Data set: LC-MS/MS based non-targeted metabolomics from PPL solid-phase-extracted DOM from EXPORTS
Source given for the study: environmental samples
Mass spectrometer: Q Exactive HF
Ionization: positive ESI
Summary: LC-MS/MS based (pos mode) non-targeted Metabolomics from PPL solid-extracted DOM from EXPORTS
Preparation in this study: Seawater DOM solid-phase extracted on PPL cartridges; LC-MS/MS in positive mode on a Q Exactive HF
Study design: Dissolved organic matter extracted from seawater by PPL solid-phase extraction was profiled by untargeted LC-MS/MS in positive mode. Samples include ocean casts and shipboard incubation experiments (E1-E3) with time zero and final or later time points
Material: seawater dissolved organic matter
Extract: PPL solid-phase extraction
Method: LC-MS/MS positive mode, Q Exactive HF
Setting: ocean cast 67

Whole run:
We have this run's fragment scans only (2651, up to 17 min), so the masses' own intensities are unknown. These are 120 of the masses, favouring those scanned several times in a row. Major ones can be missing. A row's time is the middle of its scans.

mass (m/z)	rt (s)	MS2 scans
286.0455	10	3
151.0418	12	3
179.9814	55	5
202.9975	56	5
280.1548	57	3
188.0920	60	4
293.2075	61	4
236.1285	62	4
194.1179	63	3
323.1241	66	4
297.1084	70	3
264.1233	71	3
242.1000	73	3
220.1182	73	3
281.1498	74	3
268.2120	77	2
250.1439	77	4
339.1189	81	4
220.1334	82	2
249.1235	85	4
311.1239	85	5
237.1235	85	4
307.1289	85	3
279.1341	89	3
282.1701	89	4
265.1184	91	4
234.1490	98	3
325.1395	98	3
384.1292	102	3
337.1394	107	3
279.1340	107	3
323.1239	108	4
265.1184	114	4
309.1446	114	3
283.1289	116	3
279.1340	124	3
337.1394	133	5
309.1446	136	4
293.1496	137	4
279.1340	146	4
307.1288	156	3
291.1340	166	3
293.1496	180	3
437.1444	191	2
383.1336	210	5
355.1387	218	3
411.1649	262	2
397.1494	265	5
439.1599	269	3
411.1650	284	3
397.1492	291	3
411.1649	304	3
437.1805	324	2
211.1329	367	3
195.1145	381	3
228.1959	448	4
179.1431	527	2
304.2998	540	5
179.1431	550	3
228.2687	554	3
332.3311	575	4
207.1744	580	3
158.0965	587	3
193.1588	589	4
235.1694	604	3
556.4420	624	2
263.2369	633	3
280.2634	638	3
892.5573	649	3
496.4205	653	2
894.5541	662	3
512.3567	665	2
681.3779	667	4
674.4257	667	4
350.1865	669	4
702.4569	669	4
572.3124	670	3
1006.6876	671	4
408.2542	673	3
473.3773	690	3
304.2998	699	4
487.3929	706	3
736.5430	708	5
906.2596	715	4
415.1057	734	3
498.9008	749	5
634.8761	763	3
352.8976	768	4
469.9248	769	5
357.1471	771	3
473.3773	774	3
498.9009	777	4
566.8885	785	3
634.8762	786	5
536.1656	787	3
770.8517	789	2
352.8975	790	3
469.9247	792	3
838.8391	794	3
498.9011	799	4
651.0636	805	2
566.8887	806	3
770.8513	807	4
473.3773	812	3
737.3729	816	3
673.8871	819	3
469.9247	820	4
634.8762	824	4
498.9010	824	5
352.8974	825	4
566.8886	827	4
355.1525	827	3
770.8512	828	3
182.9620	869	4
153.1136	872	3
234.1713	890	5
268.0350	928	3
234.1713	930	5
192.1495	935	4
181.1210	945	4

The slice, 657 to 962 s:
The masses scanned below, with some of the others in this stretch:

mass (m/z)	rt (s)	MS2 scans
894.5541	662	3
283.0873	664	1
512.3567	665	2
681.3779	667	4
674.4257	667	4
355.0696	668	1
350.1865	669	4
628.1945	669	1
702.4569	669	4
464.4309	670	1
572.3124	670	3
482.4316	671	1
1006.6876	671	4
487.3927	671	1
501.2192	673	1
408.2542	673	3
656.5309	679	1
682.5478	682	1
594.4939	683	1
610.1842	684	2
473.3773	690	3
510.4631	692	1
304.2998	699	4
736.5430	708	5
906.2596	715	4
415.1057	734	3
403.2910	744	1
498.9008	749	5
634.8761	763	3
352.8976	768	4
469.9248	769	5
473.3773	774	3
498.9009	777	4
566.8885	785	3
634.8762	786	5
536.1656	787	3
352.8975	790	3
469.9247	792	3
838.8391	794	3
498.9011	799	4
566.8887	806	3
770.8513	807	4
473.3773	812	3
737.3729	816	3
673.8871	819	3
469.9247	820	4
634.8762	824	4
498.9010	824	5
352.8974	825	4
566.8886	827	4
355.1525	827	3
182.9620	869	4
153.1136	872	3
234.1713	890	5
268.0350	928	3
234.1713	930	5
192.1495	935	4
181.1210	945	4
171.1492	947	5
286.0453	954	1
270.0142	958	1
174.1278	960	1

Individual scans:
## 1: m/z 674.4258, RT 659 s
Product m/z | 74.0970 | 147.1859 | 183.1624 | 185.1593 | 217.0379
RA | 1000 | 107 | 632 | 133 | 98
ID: Low-mass fragments fit 74.0970 C4H12N+. Ranked ion formulas (unconfirmed): C38H60NO9+ 0.62. If right, neutral C38H59NO9, [M+H]+.

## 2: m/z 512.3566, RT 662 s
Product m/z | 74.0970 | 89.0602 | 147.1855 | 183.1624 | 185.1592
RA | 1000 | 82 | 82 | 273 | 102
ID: Low-mass fragments fit 89.0602 C4H9O2+, 74.0970 C4H12N+. Ranked ion formulas (unconfirmed): C28H50NO7+ 0.23.

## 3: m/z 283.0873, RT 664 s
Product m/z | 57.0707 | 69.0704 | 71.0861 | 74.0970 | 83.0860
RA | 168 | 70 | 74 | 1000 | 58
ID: Low-mass fragments fit 83.0860 C6H11+, 74.0970 C4H12N+, 71.0861 C5H11+, 69.0704 C5H9+.

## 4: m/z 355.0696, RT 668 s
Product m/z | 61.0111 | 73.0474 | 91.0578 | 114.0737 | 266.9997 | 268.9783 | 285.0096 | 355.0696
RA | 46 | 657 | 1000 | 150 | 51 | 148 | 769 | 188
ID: Likely siloxane background ion.

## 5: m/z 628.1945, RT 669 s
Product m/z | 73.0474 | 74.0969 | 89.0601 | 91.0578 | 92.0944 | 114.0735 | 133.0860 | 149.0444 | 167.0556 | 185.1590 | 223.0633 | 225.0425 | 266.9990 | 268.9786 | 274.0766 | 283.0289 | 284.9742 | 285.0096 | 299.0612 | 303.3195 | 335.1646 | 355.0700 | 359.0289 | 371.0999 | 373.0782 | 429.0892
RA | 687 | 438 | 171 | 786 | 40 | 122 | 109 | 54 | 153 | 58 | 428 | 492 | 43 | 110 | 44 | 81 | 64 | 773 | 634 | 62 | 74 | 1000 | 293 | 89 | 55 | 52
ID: Likely siloxane background ion.

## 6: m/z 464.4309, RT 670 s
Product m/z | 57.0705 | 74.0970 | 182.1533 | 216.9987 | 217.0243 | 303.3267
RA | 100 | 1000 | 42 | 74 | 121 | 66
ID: Low-mass fragments fit 74.0970 C4H12N+, 57.0705 C4H9+.

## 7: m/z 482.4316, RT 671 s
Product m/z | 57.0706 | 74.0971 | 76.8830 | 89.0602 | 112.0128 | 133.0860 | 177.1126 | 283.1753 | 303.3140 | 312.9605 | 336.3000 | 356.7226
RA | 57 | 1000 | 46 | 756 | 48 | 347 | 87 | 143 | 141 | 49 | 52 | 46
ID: Low-mass fragments fit 133.0860 C6H13O3+, 89.0602 C4H9O2+, 74.0971 C4H12N+. Often a marker: 133.0860 (polyethylene glycol unit), 89.0602 (polyethylene glycol unit); isomers are possible.

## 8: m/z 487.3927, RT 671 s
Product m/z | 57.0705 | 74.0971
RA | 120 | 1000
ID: Low-mass fragments fit 74.0971 C4H12N+. Ranked ion formulas (unconfirmed): C27H55N2O3S+ 0.23.

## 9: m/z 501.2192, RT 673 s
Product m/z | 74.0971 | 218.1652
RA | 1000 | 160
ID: Low-mass fragments fit 74.0971 C4H12N+. Ranked ion formulas (unconfirmed): C21H33N4O10+ 0.14.

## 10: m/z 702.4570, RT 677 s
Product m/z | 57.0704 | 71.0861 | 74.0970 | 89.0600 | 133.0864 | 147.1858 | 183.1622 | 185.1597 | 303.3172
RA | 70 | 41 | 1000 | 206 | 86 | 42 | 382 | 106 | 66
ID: Ranked ion formulas (unconfirmed): C40H64NO9+ 0.70. If right, neutral C40H63NO9, [M+H]+. Under C40H64NO9+: fragments: 74.0970 C4H12N+, 71.0861 C5H11+, 57.0704 C4H9+.

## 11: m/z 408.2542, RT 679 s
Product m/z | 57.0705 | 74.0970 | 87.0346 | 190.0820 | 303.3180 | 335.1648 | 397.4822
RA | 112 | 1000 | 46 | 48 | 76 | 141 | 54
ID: Low-mass fragments fit 74.0970 C4H12N+, 57.0705 C4H9+. Ranked ion formulas (unconfirmed): C26H34NO3+ 0.31.

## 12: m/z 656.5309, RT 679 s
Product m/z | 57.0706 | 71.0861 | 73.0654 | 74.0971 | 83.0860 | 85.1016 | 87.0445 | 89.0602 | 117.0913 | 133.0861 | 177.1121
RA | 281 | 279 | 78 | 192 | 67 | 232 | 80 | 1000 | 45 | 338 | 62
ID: [M+NH4]+ of C34H70O10; probably CCCCCCCCCCCCCCCCOCCOCCOCCOCCOCCOCCOCCOCCOCCO or a near isomer.
Annotated peaks: 57.0706 = C4H9+; 71.0861 = C5H11+; 73.0654 = C4H9O+; 83.0860 = C6H11+; 85.1016 = C6H13+; 87.0445 = C4H7O2+; 117.0913 = C6H13O2+

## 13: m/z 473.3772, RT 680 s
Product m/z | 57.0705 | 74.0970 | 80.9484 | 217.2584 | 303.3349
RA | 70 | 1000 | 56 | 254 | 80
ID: Low-mass fragments fit 74.0970 C4H12N+. Ranked ion formulas (unconfirmed): C26H53N2O3S+ 0.12.

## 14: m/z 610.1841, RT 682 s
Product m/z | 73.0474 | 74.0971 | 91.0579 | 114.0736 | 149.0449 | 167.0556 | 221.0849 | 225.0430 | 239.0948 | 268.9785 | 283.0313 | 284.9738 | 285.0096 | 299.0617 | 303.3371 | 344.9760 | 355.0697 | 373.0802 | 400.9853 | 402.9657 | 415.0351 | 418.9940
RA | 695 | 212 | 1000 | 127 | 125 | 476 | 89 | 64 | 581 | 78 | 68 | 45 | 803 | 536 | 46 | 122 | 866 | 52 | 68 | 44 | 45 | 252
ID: Likely siloxane background ion.

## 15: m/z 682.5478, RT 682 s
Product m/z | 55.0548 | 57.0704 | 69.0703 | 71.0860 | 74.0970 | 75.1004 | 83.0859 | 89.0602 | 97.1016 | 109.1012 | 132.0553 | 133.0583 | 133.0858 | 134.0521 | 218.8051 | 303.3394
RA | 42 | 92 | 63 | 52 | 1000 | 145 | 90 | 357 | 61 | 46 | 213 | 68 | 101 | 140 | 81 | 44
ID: Ion formula probably C37H72N5O6+. The call may need more than this one scan.
Annotated peaks: 55.0548 = C4H7+; 57.0704 = C4H9+; 69.0703 = C5H9+; 71.0860 = C5H11+; 74.0970 = C4H12N+; 83.0859 = C6H11+; 97.1016 = C7H13+; 109.1012 = C8H13+; 132.0553 = C7H6N3+

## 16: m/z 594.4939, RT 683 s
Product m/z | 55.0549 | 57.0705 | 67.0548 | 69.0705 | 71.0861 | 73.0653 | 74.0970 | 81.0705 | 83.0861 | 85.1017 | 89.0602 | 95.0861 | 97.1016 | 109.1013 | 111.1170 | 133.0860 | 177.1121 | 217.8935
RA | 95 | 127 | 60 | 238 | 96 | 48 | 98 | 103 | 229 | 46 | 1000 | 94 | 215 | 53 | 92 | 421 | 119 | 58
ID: [M+NH4]+ of C32H64O8; a weak lead is CCCCCCCCC=CCCCCCCCCOCCOCCOCCOCCOCCOCCOCCO or something close to it.
Annotated peaks: 55.0549 = C4H7+; 57.0705 = C4H9+; 67.0548 = C5H7+; 69.0705 = C5H9+; 71.0861 = C5H11+; 73.0653 = C4H9O+; 81.0705 = C6H9+; 83.0861 = C6H11+; 85.1017 = C6H13+; 95.0861 = C7H11+; 97.1016 = C7H13+; 109.1013 = C8H13+; 111.1170 = C8H15+

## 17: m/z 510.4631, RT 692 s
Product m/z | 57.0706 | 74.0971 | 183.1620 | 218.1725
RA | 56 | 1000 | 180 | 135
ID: Low-mass fragments fit 74.0971 C4H12N+. Ranked ion formulas (unconfirmed): C30H60N3O3+ 0.15.

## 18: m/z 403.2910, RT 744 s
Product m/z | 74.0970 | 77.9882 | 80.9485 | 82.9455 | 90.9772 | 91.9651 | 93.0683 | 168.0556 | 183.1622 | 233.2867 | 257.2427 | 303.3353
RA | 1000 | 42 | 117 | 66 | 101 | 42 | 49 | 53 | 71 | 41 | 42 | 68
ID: Low-mass fragments fit 168.0556 C10H6N3+, 74.0970 C4H12N+.

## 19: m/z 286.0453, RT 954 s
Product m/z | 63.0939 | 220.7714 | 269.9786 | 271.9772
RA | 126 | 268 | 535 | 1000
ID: Likely inorganic or metal-containing ion.

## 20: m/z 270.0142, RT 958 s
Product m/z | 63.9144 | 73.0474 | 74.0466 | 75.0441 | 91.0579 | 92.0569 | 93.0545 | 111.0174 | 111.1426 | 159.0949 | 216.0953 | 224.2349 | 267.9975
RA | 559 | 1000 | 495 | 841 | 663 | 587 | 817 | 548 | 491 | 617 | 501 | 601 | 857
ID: Likely siloxane background ion. A better scan would help confirm this.

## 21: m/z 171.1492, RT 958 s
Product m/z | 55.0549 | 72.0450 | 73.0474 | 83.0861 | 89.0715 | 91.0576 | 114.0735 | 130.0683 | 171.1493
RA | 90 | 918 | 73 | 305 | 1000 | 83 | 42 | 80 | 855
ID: Ion C9H19N2O+, likely [M+H]+ of C9H18N2O; structure open.
Structure candidates for C9H18N2O [M+H]+, most likely first: 3-Cyclohexyl-1,1-dimethylurea, CN(C)C(=O)NC1CCCCC1 (0.14); something else (0.86)
Annotated peaks: 55.0549 = C4H7+ (C5H12N2O lost); 72.0450 = C3H6NO+ (C6H13N lost); 83.0861 = C6H11+ (C3H8N2O lost); 89.0715 = C3H9N2O+ (C6H10 lost); 171.1493 = precursor

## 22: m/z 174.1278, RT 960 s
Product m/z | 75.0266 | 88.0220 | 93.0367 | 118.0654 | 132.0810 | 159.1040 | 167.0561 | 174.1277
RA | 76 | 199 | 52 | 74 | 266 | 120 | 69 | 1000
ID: [M+H]+ of C12H15N; a weak lead is 2,2,4-Trimethyl-1,2-dihydroquinoline, CC1=CC(C)(C)Nc2ccccc21 or something close to it.
Structure candidates for C12H15N [M+H]+, most likely first: 2,2,4-Trimethyl-1,2-dihydroquinoline, CC1=CC(C)(C)Nc2ccccc21 (0.40); something else (0.60)
Annotated peaks: 118.0654 = C8H8N+ (C4H8 lost); 132.0810 = C9H10N+ (C3H6 lost); 159.1040 = C11H13N+•; 174.1277 = precursor

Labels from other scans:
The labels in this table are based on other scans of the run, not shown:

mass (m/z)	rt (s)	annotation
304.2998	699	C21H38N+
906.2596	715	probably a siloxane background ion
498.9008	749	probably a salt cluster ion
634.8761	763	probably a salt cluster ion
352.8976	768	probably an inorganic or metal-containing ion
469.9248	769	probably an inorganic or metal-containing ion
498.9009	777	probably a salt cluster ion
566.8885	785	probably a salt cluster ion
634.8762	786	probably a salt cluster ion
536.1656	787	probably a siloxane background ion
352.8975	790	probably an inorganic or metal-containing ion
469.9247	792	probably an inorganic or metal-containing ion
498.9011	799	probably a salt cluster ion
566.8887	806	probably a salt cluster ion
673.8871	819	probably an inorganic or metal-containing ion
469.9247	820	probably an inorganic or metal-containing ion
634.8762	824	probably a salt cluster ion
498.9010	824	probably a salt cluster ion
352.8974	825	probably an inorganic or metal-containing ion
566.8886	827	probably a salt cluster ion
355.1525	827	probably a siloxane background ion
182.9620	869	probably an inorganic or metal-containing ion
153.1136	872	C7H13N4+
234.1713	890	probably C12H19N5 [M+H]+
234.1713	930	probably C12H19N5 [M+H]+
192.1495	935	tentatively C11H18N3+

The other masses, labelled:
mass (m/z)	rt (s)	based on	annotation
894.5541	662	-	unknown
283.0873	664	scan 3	unknown
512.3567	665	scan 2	unknown
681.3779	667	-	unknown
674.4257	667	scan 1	unknown
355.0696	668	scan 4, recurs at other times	probably a siloxane background ion (perhaps background, or a peak's tail)
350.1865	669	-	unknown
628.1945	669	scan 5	probably a siloxane background ion
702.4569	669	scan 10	unknown
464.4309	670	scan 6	unknown
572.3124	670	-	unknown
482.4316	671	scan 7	unknown
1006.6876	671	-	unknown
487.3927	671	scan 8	unknown
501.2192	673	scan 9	unknown
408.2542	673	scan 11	unknown
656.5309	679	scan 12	likely CCCCCCCCCCCCCCCCOCCOCCOCCOCCOCCOCCOCCOCCOCCO or an isomer, C34H70O10 [M+NH4]+, usually a lab contaminant
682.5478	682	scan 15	tentatively C37H72N5O6+
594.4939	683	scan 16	tentatively CCCCCCCCC=CCCCCCCCCOCCOCCOCCOCCOCCOCCOCCO or an isomer, C32H64O8 [M+NH4]+, usually a lab contaminant
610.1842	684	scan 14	probably a siloxane background ion
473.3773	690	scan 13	unknown
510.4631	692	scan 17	unknown
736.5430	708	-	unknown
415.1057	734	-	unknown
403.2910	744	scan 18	unknown
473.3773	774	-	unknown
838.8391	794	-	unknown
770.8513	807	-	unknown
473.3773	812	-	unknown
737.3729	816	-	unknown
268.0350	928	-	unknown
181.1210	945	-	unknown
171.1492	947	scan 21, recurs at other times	probably C9H18N2O [M+H]+ (perhaps background, or a peak's tail)
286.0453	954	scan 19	probably an inorganic or metal-containing ion
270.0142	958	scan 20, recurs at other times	probably a siloxane background ion (perhaps background, or a peak's tail)
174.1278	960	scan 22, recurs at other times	tentatively 2,2,4-Trimethyl-1,2-dihydroquinoline or an isomer, C12H15N [M+H]+, usually a lab contaminant (perhaps background, or a peak's tail)